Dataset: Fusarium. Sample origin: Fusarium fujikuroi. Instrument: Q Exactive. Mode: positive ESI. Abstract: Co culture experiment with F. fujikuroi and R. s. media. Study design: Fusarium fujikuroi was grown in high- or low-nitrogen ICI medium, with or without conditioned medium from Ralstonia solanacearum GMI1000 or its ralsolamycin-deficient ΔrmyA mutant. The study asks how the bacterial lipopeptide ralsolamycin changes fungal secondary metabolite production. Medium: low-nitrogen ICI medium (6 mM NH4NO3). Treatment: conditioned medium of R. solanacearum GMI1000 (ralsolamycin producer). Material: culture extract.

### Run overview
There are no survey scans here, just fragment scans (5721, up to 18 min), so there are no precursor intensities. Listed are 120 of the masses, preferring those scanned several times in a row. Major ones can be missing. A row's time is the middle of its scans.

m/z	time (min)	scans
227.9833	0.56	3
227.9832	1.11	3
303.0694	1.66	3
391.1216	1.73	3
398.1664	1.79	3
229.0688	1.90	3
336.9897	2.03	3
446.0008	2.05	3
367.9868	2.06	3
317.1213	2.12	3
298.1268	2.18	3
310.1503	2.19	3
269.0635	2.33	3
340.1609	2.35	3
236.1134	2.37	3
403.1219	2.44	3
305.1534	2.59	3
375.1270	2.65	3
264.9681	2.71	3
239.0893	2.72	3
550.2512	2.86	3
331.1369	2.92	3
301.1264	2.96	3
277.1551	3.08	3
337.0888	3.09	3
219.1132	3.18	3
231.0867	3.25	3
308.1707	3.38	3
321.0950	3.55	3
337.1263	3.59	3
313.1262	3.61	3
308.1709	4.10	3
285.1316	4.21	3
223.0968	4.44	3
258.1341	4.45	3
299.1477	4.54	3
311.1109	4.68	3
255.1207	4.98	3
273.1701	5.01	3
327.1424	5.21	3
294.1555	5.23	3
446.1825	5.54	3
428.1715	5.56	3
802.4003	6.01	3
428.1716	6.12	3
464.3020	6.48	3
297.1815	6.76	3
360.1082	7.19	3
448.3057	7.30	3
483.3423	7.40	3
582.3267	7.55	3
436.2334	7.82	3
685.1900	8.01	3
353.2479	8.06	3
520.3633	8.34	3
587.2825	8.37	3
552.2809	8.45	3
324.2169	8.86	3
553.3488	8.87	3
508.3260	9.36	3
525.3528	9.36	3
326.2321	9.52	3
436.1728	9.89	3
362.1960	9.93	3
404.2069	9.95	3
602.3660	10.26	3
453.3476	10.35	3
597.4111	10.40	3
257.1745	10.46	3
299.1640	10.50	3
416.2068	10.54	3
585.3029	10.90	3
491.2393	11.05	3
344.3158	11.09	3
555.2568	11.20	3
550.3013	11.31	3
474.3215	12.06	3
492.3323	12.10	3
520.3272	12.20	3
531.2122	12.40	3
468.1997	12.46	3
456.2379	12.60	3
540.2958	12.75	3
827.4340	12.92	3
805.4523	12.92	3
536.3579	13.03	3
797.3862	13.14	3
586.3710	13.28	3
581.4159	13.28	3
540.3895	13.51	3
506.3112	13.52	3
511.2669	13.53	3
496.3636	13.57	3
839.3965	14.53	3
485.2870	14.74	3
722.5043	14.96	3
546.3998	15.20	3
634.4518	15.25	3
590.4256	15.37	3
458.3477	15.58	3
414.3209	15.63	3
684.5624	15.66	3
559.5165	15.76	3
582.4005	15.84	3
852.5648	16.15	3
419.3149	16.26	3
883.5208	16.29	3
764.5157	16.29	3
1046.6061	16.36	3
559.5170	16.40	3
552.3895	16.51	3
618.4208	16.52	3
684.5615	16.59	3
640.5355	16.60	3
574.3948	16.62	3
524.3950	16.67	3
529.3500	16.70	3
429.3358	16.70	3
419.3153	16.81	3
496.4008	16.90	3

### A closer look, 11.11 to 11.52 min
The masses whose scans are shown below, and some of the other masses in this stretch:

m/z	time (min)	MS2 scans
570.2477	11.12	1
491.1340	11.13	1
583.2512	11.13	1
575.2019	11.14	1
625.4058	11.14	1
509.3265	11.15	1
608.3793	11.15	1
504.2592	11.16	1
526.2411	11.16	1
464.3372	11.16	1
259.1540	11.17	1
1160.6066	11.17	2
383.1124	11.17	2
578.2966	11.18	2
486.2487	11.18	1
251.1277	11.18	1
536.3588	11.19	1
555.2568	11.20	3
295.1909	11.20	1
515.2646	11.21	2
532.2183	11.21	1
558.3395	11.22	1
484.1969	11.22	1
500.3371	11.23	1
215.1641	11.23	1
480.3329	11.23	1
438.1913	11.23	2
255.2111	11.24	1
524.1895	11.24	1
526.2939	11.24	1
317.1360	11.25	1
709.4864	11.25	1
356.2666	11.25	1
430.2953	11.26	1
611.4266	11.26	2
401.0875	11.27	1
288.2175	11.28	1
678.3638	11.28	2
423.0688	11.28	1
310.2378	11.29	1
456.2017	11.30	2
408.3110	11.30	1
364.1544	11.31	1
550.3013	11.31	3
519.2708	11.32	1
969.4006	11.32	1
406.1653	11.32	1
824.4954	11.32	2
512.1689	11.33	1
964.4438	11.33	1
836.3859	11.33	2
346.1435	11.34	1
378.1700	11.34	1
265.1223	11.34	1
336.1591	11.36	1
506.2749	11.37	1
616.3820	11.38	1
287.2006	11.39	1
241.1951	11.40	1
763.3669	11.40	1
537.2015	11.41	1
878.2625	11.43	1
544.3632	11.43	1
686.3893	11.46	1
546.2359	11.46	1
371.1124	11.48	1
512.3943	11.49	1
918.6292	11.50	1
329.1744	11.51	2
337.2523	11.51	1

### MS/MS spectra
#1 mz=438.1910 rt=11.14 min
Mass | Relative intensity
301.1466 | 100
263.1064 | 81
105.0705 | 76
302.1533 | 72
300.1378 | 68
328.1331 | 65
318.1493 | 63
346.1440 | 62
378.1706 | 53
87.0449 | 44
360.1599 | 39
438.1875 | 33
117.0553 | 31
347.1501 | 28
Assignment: C25H28NO6+; most likely C25H27NO6 as [M+H]+. No structure assigned. Estimated probability 0.76.
Peaks: 87.0449 = C4H7O2+ | 105.0705 = C8H9+ | 117.0553 = C5H9O3+ | 263.1064 = C18H15O2+ | 300.1378 = C21H18NO+ | 301.1466 = C21H19NO+• | 302.1533 = C21H20NO+ | 318.1493 = C21H20NO2+ | 328.1331 = C22H18NO2+ | 346.1440 = C22H20NO3+ (C3H8O3 lost) | 360.1599 = C23H22NO3+ (C2H6O3 lost) | 378.1706 = C23H24NO4+ (C2H4O2 lost) | 438.1875 = C25H28NO6+ precursor

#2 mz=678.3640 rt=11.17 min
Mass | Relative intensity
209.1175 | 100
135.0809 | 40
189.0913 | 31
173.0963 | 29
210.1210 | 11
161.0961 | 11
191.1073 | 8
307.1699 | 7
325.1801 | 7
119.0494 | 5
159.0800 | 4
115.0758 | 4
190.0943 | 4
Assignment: Tentatively CC(C)(c1ccc(OCC(O)CO)cc1)c1ccc(OCC(O)COc2ccc(C(C)(C)c3ccc(OCC(O)CO)cc3)cc2)cc1 or a related isomer (C39H48O9, [M+NH4]+). Estimated probability 0.52. Likely class: Benzene and substituted derivatives.
Chance of each structure for C39H48O9 [M+NH4]+: CC(C)(c1ccc(OCC(O)CO)cc1)c1ccc(OCC(O)COc2ccc(C(C)(C)c3ccc(OCC(O)CO)cc3)cc2)cc1 0.29 | COC(O)COc1ccc(C(C)(C)c2ccc(OCC(O)COc3ccc(C(C)(C)c4ccc(OCC(O)OC)cc4)cc3)cc2)cc1 0.07 | something else 0.64
Peaks: 115.0758 = C6H11O2+ | 119.0494 = C8H7O+ | 135.0809 = C9H11O+ | 159.0800 = C11H11O+ | 161.0961 = C11H13O+ | 173.0963 = C12H13O+ | 189.0913 = C12H13O2+ | 191.1073 = C12H15O2+ | 209.1175 = C12H17O3+ | 307.1699 = C21H23O2+ | 325.1801 = C21H25O3+

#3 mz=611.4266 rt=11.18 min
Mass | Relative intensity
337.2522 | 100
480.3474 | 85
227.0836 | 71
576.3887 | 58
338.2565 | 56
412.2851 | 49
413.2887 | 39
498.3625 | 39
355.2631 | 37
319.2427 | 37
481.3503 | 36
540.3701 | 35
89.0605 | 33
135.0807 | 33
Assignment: Small ions: 135.0807 C9H11O+, 89.0605 C4H9O2+.

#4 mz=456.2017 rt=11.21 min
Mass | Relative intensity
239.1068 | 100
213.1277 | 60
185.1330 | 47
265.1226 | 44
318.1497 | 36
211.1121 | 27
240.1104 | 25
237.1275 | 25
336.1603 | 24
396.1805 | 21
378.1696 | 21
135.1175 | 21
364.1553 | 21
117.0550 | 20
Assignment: Probably not a sample metabolite as such: calcium adduct ion, CaC16H37N4O6Cl+. Estimated probability 0.56.

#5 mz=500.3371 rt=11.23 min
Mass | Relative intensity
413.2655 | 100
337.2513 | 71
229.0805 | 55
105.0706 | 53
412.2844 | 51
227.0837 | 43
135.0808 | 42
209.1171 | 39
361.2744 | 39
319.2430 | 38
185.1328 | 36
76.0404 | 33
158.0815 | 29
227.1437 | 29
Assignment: Tentative composition C30H46NO5+. This ion alone may not settle the call. Estimated probability 0.69.
Peaks: 76.0404 = C2H6NO2+ | 105.0706 = C8H9+ | 135.0808 = C9H11O+ | 158.0815 = C7H12NO3+ | 185.1328 = C14H17+ | 209.1171 = C12H17O3+ | 227.1437 = C16H19O+ | 319.2430 = C24H31+ | 361.2744 = C23H37O3+ | 412.2844 = C26H38NO3+ (C4H8O2 lost)

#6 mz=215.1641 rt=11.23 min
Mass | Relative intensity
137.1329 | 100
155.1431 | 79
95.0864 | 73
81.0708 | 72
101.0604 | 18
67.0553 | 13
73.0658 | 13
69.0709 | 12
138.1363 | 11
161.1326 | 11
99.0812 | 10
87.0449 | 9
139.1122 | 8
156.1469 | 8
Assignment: C12H23O3+; most likely C12H22O3 as [M+H]+. No structure assigned. Estimated probability 0.92.
Peaks: 67.0553 = C5H7+ | 69.0709 = C5H9+ | 73.0658 = C4H9O+ | 81.0708 = C6H9+ | 87.0449 = C4H7O2+ | 95.0864 = C7H11+ | 99.0812 = C6H11O+ | 101.0604 = C5H9O2+ | 137.1329 = C10H17+ (C2H6O3 lost) | 139.1122 = C9H15O+ (C3H8O2 lost) | 155.1431 = C10H19O+ (C2H4O2 lost) | 161.1326 = C12H17+ (3 H2O lost)

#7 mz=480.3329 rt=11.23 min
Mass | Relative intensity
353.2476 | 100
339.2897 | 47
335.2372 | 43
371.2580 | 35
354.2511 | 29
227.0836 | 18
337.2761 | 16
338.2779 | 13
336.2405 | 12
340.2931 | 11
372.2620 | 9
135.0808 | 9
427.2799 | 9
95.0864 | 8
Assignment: Small ions: 135.0808 C9H11O+, 95.0864 C7H11+.

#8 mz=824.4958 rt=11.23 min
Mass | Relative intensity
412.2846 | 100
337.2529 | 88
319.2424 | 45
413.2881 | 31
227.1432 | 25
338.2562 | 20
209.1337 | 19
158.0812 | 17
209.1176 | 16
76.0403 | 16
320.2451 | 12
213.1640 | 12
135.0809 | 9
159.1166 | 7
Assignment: Small ions: 159.1166 C12H15+, 135.0809 C9H11O+, 76.0403 C2H6NO2+.

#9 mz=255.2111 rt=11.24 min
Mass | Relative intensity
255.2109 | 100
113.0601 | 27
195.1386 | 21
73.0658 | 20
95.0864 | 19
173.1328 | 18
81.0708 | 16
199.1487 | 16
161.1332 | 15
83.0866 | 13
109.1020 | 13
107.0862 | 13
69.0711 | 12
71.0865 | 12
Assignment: Losses from the precursor: C4H8 to 199.1487. Small ions: 173.1328 C13H17+, 161.1332 C12H17+, 109.1020 C8H13+, 107.0862 C8H11+, 95.0864 C7H11+, 83.0866 C6H11+, 81.0708 C6H9+, 71.0865 C5H11+.

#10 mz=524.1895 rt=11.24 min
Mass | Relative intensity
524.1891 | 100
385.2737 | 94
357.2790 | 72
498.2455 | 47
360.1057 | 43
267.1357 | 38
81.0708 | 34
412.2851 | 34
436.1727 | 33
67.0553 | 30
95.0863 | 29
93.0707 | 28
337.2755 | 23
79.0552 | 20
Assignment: Small ions: 95.0863 C7H11+, 93.0707 C7H9+, 81.0708 C6H9+, 79.0552 C6H7+.

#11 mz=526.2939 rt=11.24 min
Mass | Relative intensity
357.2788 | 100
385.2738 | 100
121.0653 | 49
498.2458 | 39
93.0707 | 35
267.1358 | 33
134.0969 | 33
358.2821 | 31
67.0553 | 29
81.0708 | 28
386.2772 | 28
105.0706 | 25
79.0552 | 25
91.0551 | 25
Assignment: lysophosphatidylethanolamine; LPE 22:6; C27H44NO7P; [M+H]+.
Peaks: 67.0553 = C5H7+ | 79.0552 = C6H7+ | 81.0708 = C6H9+ | 91.0551 = C7H7+ | 93.0707 = C7H9+ | 105.0706 = C8H9+ | 121.0653 = C8H9O+ | 134.0969 = C9H12N+ | 267.1358 = C11H24O5P+ | 357.2788 = C24H37O2+ | 385.2738 = C25H37O3+

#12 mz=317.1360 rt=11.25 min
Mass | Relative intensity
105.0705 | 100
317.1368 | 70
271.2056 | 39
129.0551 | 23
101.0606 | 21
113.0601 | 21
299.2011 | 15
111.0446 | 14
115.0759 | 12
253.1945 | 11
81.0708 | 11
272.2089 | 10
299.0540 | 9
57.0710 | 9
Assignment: C16H22NaO5+; most likely C16H22O5 as [M+Na]+. No structure assigned. This ion alone may not settle the call. Estimated probability 0.82.
Peaks: 57.0710 = C4H9+ | 81.0708 = C6H9+ | 101.0606 = C5H9O2+ | 105.0705 = C8H9+ | 111.0446 = C6H7O2+ | 113.0601 = C6H9O2+ | 115.0759 = C6H11O2+ | 129.0551 = C6H9O3+ | 317.1368 = C16H22NaO5+ precursor

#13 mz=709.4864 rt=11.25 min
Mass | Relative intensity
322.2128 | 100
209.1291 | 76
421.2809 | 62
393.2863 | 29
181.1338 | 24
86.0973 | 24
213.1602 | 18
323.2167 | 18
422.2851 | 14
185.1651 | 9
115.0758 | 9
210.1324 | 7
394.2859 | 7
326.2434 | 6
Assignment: Small ions: 115.0758 C6H11O2+, 86.0973 C5H12N+.

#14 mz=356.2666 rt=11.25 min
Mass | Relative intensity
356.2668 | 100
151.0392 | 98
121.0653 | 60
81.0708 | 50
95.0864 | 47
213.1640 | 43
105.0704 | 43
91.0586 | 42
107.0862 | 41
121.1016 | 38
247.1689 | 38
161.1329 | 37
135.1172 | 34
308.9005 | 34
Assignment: Composition C24H35O2+; not identified further. The selected precursor is its M+1 isotope peak. Estimated probability 0.96.

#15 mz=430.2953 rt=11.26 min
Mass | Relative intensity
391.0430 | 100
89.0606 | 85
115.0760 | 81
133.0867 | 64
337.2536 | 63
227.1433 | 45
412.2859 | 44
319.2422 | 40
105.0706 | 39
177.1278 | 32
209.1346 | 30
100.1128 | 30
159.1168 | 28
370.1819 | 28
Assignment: Tentative composition C26H40NO4+. Estimated probability 0.84.
Peaks: 100.1128 = C6H14N+ | 105.0706 = C8H9+ | 115.0760 = C6H11O2+ | 159.1168 = C12H15+ | 177.1278 = C12H17O+ | 227.1433 = C16H19O+ | 319.2422 = C24H31+ | 337.2536 = C24H33O+ (C2H7NO3 lost) | 412.2859 = C26H38NO3+ (H2O lost)

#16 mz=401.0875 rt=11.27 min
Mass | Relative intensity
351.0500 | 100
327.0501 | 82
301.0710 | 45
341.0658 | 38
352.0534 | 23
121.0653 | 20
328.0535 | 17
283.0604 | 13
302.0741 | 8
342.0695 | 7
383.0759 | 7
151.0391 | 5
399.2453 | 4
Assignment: C20H17O9+; most likely C20H16O9 as [M+H]+. No structure assigned. Estimated probability 0.99.
Peaks: 121.0653 = C8H9O+ | 151.0391 = C8H7O3+ | 283.0604 = C16H11O5+ | 301.0710 = C16H13O6+ | 327.0501 = C17H11O7+ (C3H6O2 lost) | 341.0658 = C18H13O7+ (C2H4O2 lost) | 351.0500 = C19H11O7+ | 383.0759 = C20H15O8+ (H2O lost)

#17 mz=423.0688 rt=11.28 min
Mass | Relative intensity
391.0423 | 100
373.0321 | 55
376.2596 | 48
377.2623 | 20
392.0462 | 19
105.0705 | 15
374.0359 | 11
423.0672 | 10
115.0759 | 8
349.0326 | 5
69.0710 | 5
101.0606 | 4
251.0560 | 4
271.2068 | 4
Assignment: Elutes with scan 16, and together they fit one molecule, C20H16O9, as [M+H]+ there and [M+Na]+ here. That would make the ion C20H16NaO9+.
Peaks: 69.0710 = C5H9+ | 101.0606 = C5H9O2+ | 105.0705 = C8H9+ | 251.0560 = C12H11O6+ | 349.0326 = C17H10NaO7+ (C3H6O2 lost) | 391.0423 = C19H12NaO8+ (CH4O lost) | 423.0672 = C20H16NaO9+ precursor

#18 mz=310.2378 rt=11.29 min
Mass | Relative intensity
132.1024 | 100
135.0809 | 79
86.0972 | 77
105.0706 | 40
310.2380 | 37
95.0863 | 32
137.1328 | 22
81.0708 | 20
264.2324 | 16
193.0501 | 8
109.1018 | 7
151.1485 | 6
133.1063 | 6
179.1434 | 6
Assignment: C18H32NO3+; most likely C18H31NO3 as [M+H]+. No structure assigned. Estimated probability 0.96. Likely class: Carboxylic acids and derivatives.
Peaks: 81.0708 = C6H9+ | 86.0972 = C5H12N+ | 95.0863 = C7H11+ | 105.0706 = C8H9+ | 109.1018 = C8H13+ | 132.1024 = C6H14NO2+ | 135.0809 = C9H11O+ | 137.1328 = C10H17+ | 151.1485 = C11H19+ | 179.1434 = C12H19O+ | 264.2324 = C17H30NO+ (CH2O2 lost) | 310.2380 = C18H32NO3+ precursor

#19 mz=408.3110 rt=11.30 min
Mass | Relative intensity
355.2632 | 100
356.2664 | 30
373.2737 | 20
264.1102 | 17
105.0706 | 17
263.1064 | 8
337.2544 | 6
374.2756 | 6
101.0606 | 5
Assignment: Tentatively 7alpha-hydroxy-3-oxo-5beta-cholan-24-oate, CC(CCC(=O)O)C1CCC2C3C(O)CC4CC(=O)CCC4(C)C3CCC12C or a related isomer (C24H38O4, [M+NH4]+). Estimated probability 0.65. Likely class: Steroids and steroid derivatives.
Peaks: 101.0606 = C5H9O2+ | 105.0706 = C8H9+ | 337.2544 = C24H33O+ | 355.2632 = C24H35O2+ (2 H2O + NH3 lost) | 373.2737 = C24H37O3+ (H2O + NH3 lost)

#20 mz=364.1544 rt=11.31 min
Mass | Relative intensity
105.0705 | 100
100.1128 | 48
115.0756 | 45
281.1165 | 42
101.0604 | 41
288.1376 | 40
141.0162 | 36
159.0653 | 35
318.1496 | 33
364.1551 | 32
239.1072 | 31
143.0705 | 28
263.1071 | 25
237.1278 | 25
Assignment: Tentative composition C22H22NO4+. Estimated probability 0.77.
Peaks: 100.1128 = C6H14N+ | 101.0604 = C5H9O2+ | 105.0705 = C8H9+ | 115.0756 = C6H11O2+ | 143.0705 = C7H11O3+ | 159.0653 = C7H11O4+ | 237.1278 = C17H17O+ | 239.1072 = C16H15O2+ | 263.1071 = C18H15O2+ | 288.1376 = C20H18NO+ (C2H4O3 lost) | 318.1496 = C21H20NO2+ (CH2O2 lost) | 364.1551 = C22H22NO4+ precursor

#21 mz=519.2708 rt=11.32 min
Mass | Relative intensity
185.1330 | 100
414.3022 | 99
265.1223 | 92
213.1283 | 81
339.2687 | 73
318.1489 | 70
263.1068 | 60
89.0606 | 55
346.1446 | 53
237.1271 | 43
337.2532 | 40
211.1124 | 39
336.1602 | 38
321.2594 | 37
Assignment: Small ions: 89.0606 C4H9O2+.

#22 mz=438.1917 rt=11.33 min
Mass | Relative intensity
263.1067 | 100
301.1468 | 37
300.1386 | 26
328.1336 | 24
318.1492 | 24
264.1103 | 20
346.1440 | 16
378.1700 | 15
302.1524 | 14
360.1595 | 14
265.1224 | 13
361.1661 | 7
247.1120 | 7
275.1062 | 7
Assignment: C25H28NO6+; most likely C25H27NO6 as [M+H]+. No structure assigned. Estimated probability 0.76.
Peaks: 247.1120 = C18H15O+ | 263.1067 = C18H15O2+ | 265.1224 = C18H17O2+ | 275.1062 = C19H15O2+ | 300.1386 = C21H18NO+ | 301.1468 = C21H19NO+• | 318.1492 = C21H20NO2+ | 328.1336 = C22H18NO2+ | 346.1440 = C22H20NO3+ (C3H8O3 lost) | 360.1595 = C23H22NO3+ (C2H6O3 lost) | 361.1661 = C20H25O6+ (C5H3N lost) | 378.1700 = C23H24NO4+ (C2H4O2 lost)

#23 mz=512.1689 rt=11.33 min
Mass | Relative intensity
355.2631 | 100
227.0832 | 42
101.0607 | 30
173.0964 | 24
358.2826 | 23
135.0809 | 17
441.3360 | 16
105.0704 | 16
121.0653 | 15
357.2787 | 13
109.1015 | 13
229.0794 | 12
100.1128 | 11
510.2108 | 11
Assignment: Tentative composition C25H31KNO8+. This ion alone may not settle the call. Estimated probability 0.66.
Peaks: 100.1128 = C6H14N+ | 101.0607 = C5H9O2+ | 105.0704 = C8H9+ | 109.1015 = C8H13+ | 121.0653 = C8H9O+ | 135.0809 = C9H11O+ | 173.0964 = C12H13O+ | 227.0832 = C13H16KO+

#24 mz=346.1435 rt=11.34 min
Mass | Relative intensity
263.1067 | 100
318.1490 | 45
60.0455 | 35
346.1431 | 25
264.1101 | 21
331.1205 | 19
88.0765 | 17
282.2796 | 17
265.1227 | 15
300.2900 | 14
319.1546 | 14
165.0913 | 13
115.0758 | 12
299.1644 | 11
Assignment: Composition C22H20NO3+; not identified further. This ion alone may not settle the call. Estimated probability 0.91.
Peaks: 60.0455 = C2H6NO+ | 88.0765 = C4H10NO+ | 115.0758 = C6H11O2+ | 165.0913 = C10H13O2+ | 263.1067 = C18H15O2+ (C4H5NO lost) | 265.1227 = C18H17O2+ (C4H3NO lost) | 318.1490 = C21H20NO2+ (CO lost) | 331.1205 = C21H17NO3+• | 346.1431 = C22H20NO3+ precursor

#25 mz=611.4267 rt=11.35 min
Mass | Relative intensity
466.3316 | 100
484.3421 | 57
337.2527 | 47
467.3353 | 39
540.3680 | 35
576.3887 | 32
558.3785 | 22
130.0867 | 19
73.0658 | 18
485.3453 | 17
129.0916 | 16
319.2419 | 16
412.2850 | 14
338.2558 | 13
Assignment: Small ions: 130.0867 C6H12NO2+, 129.0916 C7H13O2+, 73.0658 C4H9O+.

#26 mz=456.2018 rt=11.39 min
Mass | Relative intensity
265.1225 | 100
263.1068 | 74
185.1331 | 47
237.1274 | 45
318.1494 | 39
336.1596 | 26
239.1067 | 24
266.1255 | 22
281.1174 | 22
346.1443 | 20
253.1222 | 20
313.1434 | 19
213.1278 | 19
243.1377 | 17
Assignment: C25H30NO7+; most likely C25H29NO7 as [M+H]+. No structure assigned. Estimated probability 0.82.
Peaks: 185.1331 = C14H17+ | 213.1278 = C15H17O+ | 237.1274 = C17H17O+ | 239.1067 = C16H15O2+ | 243.1377 = C16H19O2+ | 253.1222 = C17H17O2+ | 263.1068 = C18H15O2+ | 265.1225 = C18H17O2+ | 281.1174 = C18H17O3+ | 313.1434 = C19H21O4+ | 318.1494 = C21H20NO2+ | 336.1596 = C21H22NO3+ | 346.1443 = C22H20NO3+

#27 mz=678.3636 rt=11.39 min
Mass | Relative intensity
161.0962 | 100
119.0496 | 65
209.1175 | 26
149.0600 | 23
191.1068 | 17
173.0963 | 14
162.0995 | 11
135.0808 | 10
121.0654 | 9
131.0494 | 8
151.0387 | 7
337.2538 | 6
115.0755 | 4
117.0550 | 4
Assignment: Tentative composition C40H48N5O5+. Estimated probability 0.59.
Peaks: 115.0755 = C6H11O2+ | 117.0550 = C5H9O3+ | 119.0496 = C8H7O+ | 121.0654 = C8H9O+ | 131.0494 = C9H7O+ | 135.0808 = C9H11O+ | 149.0600 = C9H9O2+ | 151.0387 = C8H7O3+ | 161.0962 = C11H13O+ | 173.0963 = C12H13O+ | 191.1068 = C12H15O2+ | 209.1175 = C12H17O3+ | 337.2538 = C24H33O+

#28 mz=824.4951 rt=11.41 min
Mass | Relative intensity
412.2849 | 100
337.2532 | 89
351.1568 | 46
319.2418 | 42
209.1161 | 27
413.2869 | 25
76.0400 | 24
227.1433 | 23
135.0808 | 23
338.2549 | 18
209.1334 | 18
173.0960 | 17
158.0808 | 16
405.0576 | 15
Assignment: Small ions: 135.0808 C9H11O+, 76.0400 C2H6NO2+.

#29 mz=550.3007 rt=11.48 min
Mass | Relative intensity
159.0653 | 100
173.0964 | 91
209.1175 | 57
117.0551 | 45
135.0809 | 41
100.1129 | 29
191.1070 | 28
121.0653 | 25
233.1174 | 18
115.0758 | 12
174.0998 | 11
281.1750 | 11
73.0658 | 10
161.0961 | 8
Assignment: Tentative composition C29H44NO9+. Estimated probability 0.61.
Peaks: 73.0658 = C4H9O+ | 115.0758 = C6H11O2+ | 117.0551 = C5H9O3+ | 121.0653 = C8H9O+ | 135.0809 = C9H11O+ | 159.0653 = C7H11O4+ | 161.0961 = C11H13O+ | 173.0964 = C12H13O+ | 191.1070 = C12H15O2+ | 209.1175 = C12H17O3+ | 233.1174 = C14H17O3+ | 281.1750 = C16H25O4+

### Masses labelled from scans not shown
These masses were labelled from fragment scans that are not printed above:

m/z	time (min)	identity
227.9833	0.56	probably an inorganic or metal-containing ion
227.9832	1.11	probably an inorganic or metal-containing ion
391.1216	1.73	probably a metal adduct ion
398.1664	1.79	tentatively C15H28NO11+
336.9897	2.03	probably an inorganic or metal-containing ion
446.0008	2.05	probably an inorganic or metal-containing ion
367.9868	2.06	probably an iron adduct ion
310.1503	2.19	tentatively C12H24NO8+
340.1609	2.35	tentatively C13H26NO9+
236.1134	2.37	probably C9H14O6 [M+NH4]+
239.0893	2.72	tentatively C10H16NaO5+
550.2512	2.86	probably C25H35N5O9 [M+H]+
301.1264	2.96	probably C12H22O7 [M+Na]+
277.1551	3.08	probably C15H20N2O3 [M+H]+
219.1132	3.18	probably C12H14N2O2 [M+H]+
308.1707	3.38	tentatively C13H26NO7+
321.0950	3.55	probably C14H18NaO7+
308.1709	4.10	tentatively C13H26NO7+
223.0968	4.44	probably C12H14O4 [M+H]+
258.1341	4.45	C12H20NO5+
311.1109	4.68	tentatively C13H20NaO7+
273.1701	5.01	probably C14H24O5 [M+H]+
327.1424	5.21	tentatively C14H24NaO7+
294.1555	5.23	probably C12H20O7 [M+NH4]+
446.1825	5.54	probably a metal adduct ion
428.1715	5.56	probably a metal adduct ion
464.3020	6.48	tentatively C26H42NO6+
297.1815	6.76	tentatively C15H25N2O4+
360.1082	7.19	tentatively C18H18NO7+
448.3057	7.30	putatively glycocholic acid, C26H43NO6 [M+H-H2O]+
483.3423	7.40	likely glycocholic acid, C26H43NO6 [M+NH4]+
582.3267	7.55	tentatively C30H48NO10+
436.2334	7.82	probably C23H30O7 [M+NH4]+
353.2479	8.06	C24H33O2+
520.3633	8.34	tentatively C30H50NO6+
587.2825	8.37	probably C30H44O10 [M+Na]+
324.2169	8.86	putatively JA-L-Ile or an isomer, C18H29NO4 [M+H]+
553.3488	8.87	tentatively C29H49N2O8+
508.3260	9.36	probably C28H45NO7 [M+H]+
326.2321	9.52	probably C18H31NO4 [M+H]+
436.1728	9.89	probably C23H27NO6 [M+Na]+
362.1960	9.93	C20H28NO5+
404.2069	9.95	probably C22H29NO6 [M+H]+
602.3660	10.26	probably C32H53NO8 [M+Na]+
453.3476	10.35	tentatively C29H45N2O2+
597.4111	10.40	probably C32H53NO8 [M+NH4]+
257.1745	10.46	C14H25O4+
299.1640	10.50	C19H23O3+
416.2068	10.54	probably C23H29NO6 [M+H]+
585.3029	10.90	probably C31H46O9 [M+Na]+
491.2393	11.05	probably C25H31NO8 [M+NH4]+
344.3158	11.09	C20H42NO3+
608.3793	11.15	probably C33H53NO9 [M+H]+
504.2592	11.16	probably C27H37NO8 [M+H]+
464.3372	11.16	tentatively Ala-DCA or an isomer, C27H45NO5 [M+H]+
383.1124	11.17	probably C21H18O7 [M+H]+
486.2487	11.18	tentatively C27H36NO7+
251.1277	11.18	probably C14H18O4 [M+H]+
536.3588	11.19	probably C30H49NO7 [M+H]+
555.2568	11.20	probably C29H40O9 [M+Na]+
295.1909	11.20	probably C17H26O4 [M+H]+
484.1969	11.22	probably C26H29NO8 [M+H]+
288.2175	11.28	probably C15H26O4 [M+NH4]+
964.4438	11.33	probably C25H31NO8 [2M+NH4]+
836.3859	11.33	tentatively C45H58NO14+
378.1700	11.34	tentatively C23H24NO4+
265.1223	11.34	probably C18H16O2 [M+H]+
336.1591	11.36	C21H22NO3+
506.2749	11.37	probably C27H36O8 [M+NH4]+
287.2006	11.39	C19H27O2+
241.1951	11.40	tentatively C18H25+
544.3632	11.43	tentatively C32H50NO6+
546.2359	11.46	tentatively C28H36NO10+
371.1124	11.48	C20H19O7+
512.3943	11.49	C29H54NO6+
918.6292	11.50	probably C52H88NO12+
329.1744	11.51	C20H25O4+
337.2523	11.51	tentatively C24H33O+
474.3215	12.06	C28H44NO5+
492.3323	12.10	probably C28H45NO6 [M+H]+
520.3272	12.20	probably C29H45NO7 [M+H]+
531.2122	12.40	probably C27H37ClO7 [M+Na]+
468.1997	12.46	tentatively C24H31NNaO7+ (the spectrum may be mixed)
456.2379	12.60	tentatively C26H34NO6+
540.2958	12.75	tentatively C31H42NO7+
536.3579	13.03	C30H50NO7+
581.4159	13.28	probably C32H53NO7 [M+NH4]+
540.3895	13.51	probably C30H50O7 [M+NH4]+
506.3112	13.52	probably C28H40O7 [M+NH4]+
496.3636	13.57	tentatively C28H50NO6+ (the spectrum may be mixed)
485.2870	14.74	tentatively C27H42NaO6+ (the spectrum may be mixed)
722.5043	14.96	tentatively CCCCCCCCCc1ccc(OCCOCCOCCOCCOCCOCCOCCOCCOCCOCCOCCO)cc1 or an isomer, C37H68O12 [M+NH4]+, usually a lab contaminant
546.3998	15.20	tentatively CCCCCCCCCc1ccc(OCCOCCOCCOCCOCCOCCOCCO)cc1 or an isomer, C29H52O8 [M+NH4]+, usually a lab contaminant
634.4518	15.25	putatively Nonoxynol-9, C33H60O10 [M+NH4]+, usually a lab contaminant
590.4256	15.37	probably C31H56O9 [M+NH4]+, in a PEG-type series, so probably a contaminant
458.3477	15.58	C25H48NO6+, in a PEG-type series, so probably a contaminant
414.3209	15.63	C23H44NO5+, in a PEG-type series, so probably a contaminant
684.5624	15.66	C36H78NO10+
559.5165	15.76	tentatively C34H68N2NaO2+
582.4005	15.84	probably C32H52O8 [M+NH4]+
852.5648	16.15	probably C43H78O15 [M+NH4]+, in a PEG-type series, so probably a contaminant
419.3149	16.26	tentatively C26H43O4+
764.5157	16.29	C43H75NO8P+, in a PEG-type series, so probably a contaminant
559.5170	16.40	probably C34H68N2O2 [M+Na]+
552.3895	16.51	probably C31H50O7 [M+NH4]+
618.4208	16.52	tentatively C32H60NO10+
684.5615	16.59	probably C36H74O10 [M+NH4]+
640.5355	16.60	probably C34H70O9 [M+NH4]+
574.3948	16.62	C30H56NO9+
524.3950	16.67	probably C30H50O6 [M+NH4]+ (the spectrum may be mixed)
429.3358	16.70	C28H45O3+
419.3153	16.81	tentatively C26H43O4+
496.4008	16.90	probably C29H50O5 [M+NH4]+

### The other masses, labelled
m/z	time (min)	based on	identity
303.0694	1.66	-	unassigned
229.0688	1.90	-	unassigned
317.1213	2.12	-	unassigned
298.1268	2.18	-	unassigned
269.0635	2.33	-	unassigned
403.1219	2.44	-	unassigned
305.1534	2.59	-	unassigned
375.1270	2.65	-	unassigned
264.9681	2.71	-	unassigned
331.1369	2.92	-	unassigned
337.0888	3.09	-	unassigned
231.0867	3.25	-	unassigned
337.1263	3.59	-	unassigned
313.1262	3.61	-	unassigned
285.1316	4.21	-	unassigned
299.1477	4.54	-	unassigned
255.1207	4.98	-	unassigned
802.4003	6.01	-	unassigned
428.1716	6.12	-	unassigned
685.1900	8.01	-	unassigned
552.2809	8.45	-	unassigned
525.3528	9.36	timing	probably [M+NH4]+ of the molecule that gives 508.3260 (C28H45NO7)
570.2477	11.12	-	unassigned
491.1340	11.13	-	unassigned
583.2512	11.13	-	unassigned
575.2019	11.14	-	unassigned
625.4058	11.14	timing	probably [M+NH4]+ of the molecule that gives 608.3793 (C33H53NO9)
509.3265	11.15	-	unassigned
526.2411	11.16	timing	probably [M+Na]+ of the molecule that gives 504.2592 (C27H37NO8)
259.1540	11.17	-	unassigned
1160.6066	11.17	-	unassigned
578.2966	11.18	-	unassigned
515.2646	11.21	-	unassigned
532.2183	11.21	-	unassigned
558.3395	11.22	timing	probably [M+Na]+ of the molecule that gives 536.3588 (C30H49NO7)
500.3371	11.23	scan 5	tentatively C30H46NO5+
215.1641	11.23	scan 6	probably C12H22O3 [M+H]+
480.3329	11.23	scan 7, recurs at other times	unassigned (perhaps background, or a peak's tail)
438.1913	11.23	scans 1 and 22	probably C25H27NO6 [M+H]+
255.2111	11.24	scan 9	unassigned
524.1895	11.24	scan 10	unassigned
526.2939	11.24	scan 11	LPE 22:6, C27H44NO7P [M+H]+
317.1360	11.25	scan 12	probably C16H22O5 [M+Na]+
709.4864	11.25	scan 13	unassigned
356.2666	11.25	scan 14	perhaps an isotope peak of C24H35O2+
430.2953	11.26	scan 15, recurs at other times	tentatively C26H40NO4+ (perhaps background, or a peak's tail)
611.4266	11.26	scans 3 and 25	unassigned
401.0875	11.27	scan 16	probably C20H16O9 [M+H]+
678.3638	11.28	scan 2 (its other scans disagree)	tentatively CC(C)(c1ccc(OCC(O)CO)cc1)c1ccc(OCC(O)COc2ccc(C(C)(C)c3ccc(OCC(O)CO)cc3)cc2)cc1 or an isomer, C39H48O9 [M+NH4]+, usually a lab contaminant
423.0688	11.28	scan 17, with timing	probably [M+Na]+ of the molecule that gives 401.0875 (C20H16O9)
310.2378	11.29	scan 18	probably C18H31NO3 [M+H]+
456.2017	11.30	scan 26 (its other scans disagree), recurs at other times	probably C25H29NO7 [M+H]+ (perhaps background, or a peak's tail)
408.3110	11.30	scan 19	tentatively 7alpha-hydroxy-3-oxo-5beta-cholan-24-oate or an isomer, C24H38O4 [M+NH4]+
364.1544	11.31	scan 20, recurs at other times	tentatively C22H22NO4+ (perhaps background, or a peak's tail)
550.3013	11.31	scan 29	tentatively C29H44NO9+
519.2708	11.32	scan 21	unassigned
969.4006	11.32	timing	probably [2M+Na]+ of the molecule that gives 964.4438 (C25H31NO8)
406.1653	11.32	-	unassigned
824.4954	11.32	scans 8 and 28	unassigned
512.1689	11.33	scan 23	tentatively C25H31KNO8+
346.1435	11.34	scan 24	probably C22H20NO3+
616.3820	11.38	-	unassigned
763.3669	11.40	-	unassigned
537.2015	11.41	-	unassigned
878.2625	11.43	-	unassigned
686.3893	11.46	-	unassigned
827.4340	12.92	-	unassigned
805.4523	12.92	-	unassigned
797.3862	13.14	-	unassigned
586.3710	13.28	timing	probably [M+Na]+ of the molecule that gives 581.4159 (C32H53NO7)
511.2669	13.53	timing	probably [M+Na]+ of the molecule that gives 506.3112 (C28H40O7)
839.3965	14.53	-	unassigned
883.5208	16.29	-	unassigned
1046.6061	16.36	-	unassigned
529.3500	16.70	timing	probably [M+Na]+ of the molecule that gives 524.3950 (C30H50O6)

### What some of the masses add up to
- At 9.36 min, 2 masses probably come from one molecule, C28H45NO7: 508.3260 [M+H]+ and 525.3528 [M+NH4]+.
- At 11.15 min, 2 masses probably come from one molecule, C33H53NO9: 608.3793 [M+H]+ and 625.4058 [M+NH4]+.
- At 11.16 min, 2 masses probably come from one molecule, C27H37NO8: 504.2592 [M+H]+ and 526.2411 [M+Na]+.
- At 11.19 min, 2 masses probably come from one molecule, C30H49NO7: 536.3588 [M+H]+ and 558.3395 [M+Na]+.
- At 11.27 min, 2 masses probably come from one molecule, C20H16O9: 401.0875 [M+H]+ and 423.0688 [M+Na]+.
- At 11.33 min, 2 masses probably come from one molecule, C25H31NO8: 964.4438 [2M+NH4]+ and 969.4006 [2M+Na]+.
- At 13.28 min, 2 masses probably come from one molecule, C32H53NO7: 581.4159 [M+NH4]+ and 586.3710 [M+Na]+.
- At 13.52 min, 2 masses probably come from one molecule, C28H40O7: 506.3112 [M+NH4]+ and 511.2669 [M+Na]+.
- At 16.67 min, 2 masses probably come from one molecule, C30H50O6: 524.3950 [M+NH4]+ and 529.3500 [M+Na]+.